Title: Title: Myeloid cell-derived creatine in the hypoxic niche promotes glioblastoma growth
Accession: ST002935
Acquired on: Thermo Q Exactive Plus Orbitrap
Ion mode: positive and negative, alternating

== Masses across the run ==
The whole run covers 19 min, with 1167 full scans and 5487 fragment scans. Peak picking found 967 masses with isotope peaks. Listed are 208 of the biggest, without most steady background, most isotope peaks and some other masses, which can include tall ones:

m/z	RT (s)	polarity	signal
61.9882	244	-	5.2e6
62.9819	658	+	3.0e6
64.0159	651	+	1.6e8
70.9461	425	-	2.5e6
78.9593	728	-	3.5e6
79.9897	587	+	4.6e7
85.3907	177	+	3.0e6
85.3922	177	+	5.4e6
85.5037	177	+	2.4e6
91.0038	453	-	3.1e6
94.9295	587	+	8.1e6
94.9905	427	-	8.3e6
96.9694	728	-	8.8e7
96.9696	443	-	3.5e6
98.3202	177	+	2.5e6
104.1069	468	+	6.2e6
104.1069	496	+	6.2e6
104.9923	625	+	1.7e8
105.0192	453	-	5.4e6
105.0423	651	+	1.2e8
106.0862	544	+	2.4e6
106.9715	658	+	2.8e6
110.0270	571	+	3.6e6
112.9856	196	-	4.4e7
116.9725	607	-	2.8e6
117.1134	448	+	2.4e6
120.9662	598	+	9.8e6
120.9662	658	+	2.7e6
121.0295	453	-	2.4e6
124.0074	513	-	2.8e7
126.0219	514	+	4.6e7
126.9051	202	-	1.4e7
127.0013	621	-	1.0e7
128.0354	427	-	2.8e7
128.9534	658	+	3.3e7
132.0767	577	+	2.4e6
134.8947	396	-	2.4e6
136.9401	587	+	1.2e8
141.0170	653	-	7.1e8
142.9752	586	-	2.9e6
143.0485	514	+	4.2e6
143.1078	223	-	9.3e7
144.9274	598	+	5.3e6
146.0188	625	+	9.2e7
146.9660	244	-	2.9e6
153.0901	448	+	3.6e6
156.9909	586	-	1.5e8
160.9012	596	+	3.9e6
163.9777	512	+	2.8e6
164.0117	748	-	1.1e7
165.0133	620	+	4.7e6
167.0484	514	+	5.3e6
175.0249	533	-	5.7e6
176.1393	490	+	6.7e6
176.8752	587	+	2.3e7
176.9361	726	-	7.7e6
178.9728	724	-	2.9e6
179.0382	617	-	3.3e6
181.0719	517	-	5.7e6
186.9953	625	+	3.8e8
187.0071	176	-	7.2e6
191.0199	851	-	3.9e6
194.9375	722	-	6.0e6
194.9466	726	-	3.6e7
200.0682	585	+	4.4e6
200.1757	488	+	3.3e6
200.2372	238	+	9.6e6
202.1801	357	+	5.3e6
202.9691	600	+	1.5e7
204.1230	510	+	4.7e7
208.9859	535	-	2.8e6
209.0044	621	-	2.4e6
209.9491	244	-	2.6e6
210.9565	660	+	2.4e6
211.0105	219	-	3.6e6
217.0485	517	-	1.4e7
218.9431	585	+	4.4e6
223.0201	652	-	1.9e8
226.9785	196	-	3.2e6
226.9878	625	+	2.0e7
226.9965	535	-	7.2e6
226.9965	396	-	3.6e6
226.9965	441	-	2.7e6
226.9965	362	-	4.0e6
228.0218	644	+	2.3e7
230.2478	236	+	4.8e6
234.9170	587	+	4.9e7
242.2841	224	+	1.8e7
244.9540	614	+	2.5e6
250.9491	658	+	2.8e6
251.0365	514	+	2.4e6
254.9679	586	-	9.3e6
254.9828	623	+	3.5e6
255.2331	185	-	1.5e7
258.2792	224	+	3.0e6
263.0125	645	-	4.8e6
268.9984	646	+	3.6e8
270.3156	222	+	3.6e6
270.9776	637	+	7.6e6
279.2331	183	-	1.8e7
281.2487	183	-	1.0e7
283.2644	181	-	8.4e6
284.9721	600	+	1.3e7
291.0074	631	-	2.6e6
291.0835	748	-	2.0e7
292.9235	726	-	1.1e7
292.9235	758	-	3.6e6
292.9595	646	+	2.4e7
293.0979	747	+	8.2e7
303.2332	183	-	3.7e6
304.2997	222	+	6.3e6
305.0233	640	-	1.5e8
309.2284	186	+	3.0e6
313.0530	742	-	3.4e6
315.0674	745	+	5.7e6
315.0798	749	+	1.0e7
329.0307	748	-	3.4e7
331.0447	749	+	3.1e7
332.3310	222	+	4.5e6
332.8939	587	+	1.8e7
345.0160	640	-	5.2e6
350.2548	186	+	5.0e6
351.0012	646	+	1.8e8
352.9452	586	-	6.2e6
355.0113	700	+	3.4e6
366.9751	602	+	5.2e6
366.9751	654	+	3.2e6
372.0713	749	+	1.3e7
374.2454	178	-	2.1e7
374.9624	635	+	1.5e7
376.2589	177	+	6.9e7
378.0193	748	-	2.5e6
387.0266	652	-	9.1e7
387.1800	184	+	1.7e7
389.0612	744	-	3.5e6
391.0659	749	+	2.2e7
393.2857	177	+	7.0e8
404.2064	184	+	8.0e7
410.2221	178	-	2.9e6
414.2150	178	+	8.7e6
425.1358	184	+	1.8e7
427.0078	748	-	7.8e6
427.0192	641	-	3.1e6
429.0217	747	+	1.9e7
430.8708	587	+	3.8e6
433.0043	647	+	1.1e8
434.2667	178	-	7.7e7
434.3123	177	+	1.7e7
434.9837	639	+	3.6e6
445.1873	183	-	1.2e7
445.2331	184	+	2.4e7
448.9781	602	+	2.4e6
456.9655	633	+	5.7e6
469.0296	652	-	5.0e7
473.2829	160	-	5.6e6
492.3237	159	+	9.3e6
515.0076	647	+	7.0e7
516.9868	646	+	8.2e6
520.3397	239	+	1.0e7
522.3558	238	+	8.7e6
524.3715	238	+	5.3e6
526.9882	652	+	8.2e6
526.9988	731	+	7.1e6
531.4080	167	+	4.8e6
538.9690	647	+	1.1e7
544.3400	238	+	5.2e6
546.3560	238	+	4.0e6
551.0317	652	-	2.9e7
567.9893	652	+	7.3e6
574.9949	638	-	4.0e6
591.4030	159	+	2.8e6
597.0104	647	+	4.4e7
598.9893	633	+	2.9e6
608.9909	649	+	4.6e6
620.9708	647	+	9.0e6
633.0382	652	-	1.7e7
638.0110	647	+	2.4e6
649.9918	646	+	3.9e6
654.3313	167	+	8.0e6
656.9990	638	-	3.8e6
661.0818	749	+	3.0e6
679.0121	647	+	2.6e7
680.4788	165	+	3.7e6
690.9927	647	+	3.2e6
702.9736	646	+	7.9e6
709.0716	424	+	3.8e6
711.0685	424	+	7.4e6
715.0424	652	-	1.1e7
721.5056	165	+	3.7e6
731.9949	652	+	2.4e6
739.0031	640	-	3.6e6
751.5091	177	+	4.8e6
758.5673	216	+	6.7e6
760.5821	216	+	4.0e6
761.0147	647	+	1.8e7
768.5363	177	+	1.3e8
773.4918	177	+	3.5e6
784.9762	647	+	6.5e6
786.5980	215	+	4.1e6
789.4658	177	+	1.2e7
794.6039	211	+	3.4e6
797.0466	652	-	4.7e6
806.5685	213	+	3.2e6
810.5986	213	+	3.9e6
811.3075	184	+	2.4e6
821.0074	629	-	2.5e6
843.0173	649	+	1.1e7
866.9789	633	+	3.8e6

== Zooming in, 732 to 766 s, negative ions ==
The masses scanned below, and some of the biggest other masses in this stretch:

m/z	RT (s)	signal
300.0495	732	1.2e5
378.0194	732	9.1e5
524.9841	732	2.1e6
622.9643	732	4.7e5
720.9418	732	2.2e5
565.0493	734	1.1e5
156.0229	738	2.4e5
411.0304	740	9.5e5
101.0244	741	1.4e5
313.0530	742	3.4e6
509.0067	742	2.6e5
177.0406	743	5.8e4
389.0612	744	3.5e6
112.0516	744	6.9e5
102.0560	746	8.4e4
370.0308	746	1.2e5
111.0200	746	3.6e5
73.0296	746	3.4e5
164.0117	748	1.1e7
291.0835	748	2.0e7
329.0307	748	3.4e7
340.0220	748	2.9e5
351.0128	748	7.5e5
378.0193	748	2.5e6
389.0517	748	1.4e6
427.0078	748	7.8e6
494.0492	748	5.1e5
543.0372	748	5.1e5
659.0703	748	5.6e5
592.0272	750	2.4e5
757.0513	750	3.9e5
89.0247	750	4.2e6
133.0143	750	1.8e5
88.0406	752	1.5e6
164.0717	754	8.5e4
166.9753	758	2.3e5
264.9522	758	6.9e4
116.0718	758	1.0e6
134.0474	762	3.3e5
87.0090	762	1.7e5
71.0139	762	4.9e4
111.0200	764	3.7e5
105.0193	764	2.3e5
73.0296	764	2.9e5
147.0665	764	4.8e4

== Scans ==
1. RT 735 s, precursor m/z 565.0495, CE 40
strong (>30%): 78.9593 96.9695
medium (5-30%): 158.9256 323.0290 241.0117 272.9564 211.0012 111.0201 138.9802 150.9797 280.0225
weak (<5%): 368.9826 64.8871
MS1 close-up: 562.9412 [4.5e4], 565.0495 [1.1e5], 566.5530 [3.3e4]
[M-H]- of Uridine diphosphate glucose (C15H24N2O17P2); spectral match. OC1C(OP(=O)(O)OP(=O)(O)OCC2OC(n3ccc(=O)[nH]c3=O)C(O)C2O)OC(CO)C(O)C1O Regioisomers cannot be ruled out by MS2.
Peak formulas, by exact mass:
  78.9593 = O3P-
  96.9695 = H2O4P-
  111.0201 = C4H3N2O2-
  138.9802 = C2H4O5P-
  150.9797 = C3H4O5P-
  211.0012 = C5H8O7P-
  241.0117 = C6H10O8P-
  272.9564 = C5H7O9P2-
  323.0290 = C9H12N2O9P-

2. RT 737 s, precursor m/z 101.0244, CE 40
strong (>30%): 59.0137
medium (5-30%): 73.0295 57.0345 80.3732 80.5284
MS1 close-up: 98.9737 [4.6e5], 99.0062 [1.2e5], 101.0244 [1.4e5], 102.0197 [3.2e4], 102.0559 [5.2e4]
Composition C4H5O3-; not identified further.
Peak formulas, by exact mass:
  57.0345 = C3H5O-
  59.0137 = C2H3O2-
  73.0295 = C3H5O2-

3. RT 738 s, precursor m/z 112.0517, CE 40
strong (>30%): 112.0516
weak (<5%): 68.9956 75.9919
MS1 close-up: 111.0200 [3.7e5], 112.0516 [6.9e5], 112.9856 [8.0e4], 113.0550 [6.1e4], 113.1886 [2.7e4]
Composition C4H6N3O-; not identified further. This scan alone may not settle the call.

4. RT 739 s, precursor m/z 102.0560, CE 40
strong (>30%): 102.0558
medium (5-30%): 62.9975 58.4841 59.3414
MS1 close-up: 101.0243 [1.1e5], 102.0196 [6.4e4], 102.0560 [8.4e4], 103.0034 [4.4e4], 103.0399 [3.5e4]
Composition C4H8NO2-; not identified further. This scan alone may not settle the call.

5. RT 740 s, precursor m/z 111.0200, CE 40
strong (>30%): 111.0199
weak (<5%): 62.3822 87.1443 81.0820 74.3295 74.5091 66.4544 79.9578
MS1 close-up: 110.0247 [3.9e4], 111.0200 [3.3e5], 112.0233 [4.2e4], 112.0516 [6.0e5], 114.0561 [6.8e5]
Best ion formula, uncertain: C4H3N2O2-. This scan alone may not settle the call.

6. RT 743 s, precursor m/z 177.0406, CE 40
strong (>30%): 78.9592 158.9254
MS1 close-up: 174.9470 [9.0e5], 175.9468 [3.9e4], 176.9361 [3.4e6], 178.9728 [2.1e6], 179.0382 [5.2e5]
Best ion formula, uncertain: C6H9O6-. This ion alone may not settle the call. Much of the strong signal is not assigned to this ion. The spectrum may be mixed.

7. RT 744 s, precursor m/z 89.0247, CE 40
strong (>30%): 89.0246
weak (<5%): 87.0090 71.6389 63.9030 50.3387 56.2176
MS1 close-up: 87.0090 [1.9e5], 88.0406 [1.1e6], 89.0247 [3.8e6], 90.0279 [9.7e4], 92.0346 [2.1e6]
Composition C3H5O3-; not identified further. This scan alone may not settle the call.

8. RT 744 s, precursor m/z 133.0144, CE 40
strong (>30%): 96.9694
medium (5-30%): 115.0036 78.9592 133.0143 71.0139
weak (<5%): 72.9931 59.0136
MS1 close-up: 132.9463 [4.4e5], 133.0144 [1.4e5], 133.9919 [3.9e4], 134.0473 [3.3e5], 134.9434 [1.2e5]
Composition C4H5O5-; not identified further. Much of the strong signal is not assigned to this ion. The spectrum may be mixed.

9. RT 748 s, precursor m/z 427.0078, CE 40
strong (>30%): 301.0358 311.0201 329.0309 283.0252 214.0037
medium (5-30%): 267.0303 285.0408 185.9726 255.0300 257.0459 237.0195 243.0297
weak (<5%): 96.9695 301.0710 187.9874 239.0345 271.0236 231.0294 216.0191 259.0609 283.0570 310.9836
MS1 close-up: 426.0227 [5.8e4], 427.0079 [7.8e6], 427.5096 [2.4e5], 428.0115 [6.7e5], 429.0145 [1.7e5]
Candidate ion formulas, none certain: C17H12ClO11-, score 0.10. Precursor loses H3PO4 to 329.0309.

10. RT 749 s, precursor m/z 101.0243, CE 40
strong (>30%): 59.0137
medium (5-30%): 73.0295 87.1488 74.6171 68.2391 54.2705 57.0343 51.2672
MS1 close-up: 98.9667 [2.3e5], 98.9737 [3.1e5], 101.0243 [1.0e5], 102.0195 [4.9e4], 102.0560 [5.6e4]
Composition C4H5O3-; not identified further.
Peak formulas, by exact mass:
  57.0343 = C3H5O-
  59.0137 = C2H3O2-
  73.0295 = C3H5O2-

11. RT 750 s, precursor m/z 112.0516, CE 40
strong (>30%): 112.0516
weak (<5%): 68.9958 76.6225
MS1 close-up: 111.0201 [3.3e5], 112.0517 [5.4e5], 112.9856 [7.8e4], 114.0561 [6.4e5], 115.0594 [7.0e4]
Composition C4H6N3O-; not identified further. This scan alone may not settle the call.

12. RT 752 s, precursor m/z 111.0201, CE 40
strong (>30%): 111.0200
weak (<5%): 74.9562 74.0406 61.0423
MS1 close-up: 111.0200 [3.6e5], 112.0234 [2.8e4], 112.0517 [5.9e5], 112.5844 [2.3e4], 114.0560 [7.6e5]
Best ion formula, uncertain: C4H3N2O2-.

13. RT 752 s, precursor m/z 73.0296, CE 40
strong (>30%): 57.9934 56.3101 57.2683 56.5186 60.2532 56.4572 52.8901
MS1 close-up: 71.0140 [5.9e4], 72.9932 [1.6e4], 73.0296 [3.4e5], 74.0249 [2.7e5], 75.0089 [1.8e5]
Composition C3H5O2-; not identified further. Possibly formed in the source. Much of the strong signal is not assigned to this ion.

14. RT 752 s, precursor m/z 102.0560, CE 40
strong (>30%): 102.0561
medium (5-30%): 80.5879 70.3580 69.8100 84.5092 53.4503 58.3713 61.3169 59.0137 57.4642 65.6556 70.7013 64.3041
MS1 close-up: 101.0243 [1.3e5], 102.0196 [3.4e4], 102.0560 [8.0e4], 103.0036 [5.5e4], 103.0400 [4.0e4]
Composition C4H8NO2-; not identified further. This scan alone may not settle the call. Much of the strong signal is not assigned to this ion.

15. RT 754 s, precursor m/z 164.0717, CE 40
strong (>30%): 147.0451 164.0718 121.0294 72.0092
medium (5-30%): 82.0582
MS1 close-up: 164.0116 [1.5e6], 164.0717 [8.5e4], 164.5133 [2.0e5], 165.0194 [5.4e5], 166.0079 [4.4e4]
Tentatively Phenylalanine, NC(Cc1ccccc1)C(=O)O (C9H11NO2, [M-H]-). The spectrum may be mixed.
Peak formulas, by exact mass:
  72.0092 = C2H2NO2-
  121.0294 = C7H5O2-
  147.0451 = C9H7O2-
  164.0718 = C9H10NO2- (precursor)
Possible structures for C9H11NO2 [M-H]- (probability):
  0.54 Phenylalanine, NC(Cc1ccccc1)C(=O)O
  0.46 none of these

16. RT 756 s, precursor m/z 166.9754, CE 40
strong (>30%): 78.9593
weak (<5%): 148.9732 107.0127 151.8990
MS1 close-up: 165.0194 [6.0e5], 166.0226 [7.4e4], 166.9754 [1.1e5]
Best ion formula, uncertain: C3H4O6P-.
Peak formulas, by exact mass:
  78.9593 = O3P-
Possible structures for C3H5O6P [M-H]- (probability):
  0.26 Phosphoenolpyruvate, C=C(OP(=O)(O)O)C(=O)O
  0.74 none of these

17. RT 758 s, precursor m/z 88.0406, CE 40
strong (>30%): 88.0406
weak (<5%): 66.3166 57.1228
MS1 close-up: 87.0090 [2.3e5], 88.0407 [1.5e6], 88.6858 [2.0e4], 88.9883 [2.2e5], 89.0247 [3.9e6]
Best ion formula, uncertain: C3H6NO2-. Possibly formed in the source.

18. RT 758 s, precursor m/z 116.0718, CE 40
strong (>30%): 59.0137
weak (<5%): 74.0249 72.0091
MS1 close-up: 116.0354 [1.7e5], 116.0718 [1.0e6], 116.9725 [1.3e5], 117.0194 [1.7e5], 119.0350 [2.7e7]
Composition C5H10NO2-; not identified further.
Peak formulas, by exact mass:
  59.0137 = C2H3O2-

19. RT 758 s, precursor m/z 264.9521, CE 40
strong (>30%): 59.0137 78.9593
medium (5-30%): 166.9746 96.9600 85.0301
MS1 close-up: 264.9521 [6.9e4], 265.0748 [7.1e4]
Candidate ion formulas, none certain: C3H7O10P2-, score 0.87. The first would be C3H8O10P2 as [M-H]-. Assuming C3H7O10P2-: assigned product ions: 166.9746 C3H4O6P-, 78.9593 O3P-, 59.0137 C2H3O2-. The spectrum may be mixed.

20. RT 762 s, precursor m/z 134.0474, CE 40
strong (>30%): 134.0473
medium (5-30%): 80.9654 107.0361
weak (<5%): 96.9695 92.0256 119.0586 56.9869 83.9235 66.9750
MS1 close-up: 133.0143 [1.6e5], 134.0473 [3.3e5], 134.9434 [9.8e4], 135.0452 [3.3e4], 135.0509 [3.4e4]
Composition C5H4N5-; not identified further.

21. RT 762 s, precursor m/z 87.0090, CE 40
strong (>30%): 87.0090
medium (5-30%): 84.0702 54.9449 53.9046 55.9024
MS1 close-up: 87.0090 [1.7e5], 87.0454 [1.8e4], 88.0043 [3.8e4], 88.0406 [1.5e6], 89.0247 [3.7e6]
Likely inorganic or metal-containing ion.

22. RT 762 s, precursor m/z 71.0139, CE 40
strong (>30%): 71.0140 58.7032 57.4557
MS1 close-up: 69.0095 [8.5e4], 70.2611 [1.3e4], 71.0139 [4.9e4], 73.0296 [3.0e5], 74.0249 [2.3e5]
Composition C3H3O2-; not identified further. Possibly formed in the source.

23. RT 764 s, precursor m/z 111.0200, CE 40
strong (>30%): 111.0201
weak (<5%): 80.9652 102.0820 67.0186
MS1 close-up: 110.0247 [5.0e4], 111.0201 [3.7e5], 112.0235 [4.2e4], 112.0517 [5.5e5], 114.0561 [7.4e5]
Composition C4H3N2O2-; not identified further.

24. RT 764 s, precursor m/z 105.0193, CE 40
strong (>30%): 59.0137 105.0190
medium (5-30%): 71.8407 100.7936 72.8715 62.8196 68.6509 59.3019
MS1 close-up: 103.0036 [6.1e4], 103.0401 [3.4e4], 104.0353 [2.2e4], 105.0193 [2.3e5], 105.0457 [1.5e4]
Composition C3H5O4-; not identified further. This scan alone may not settle the call.

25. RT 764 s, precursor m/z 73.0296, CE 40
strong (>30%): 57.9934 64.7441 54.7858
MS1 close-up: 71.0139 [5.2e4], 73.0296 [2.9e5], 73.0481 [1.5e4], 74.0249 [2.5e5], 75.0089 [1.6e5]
Composition C3H5O2-; not identified further. Possibly formed in the source. Much of the strong signal is not assigned to this ion.

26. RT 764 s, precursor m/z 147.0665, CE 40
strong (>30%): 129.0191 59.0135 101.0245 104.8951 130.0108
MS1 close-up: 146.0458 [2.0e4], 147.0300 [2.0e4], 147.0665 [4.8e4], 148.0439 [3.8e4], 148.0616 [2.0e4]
Best ion formula, uncertain: C6H11O4-. Much of the strong signal is not assigned to this ion.

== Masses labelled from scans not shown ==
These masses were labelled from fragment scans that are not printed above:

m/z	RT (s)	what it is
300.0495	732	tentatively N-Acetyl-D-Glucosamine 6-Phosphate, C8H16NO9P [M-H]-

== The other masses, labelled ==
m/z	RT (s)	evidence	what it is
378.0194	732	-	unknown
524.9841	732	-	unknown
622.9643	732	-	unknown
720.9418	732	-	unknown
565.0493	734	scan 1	putatively Uridine diphosphate glucose or an isomer, C15H24N2O17P2 [M-H]-
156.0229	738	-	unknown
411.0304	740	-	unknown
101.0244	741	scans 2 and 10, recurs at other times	C4H5O3- (perhaps background, or a peak's tail)
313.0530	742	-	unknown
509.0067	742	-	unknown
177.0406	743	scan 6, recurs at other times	tentatively C6H9O6- (the spectrum may be mixed) (perhaps background, or a peak's tail)
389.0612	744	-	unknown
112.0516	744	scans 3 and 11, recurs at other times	probably C4H6N3O- (perhaps background, or a peak's tail)
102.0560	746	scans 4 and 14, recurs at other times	probably C4H8NO2- (perhaps background, or a peak's tail)
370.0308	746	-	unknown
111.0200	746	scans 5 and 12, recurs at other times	tentatively C4H3N2O2- (perhaps background, or a peak's tail)
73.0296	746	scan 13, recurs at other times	probably C3H5O2- (the spectrum may be mixed) (perhaps background, or a peak's tail)
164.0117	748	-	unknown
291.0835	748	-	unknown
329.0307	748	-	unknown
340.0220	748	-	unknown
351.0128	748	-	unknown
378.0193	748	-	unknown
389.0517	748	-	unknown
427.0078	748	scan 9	unknown
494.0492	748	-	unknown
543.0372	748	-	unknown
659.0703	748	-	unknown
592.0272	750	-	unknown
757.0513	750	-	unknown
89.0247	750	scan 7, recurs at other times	probably C3H5O3- (perhaps background, or a peak's tail)
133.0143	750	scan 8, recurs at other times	probably C4H5O5- (the spectrum may be mixed) (perhaps background, or a peak's tail)
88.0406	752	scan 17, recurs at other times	tentatively C3H6NO2- (perhaps background, or a peak's tail)
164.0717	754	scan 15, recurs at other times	tentatively Phenylalanine, C9H11NO2 [M-H]- (the spectrum may be mixed) (perhaps background, or a peak's tail)
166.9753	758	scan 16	tentatively C3H4O6P-
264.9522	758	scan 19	unknown
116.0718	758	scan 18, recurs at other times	C5H10NO2- (perhaps background, or a peak's tail)
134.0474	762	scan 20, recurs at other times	probably C5H4N5- (perhaps background, or a peak's tail)
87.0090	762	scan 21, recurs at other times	probably an inorganic or metal-containing ion (perhaps background, or a peak's tail)
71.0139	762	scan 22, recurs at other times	probably C3H3O2- (perhaps background, or a peak's tail)
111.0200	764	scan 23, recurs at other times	probably C4H3N2O2- (perhaps background, or a peak's tail)
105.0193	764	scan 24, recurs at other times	probably C3H5O4- (perhaps background, or a peak's tail)
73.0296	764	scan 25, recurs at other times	probably C3H5O2- (the spectrum may be mixed) (perhaps background, or a peak's tail)
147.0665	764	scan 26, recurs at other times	tentatively C6H11O4- (the spectrum may be mixed) (perhaps background, or a peak's tail)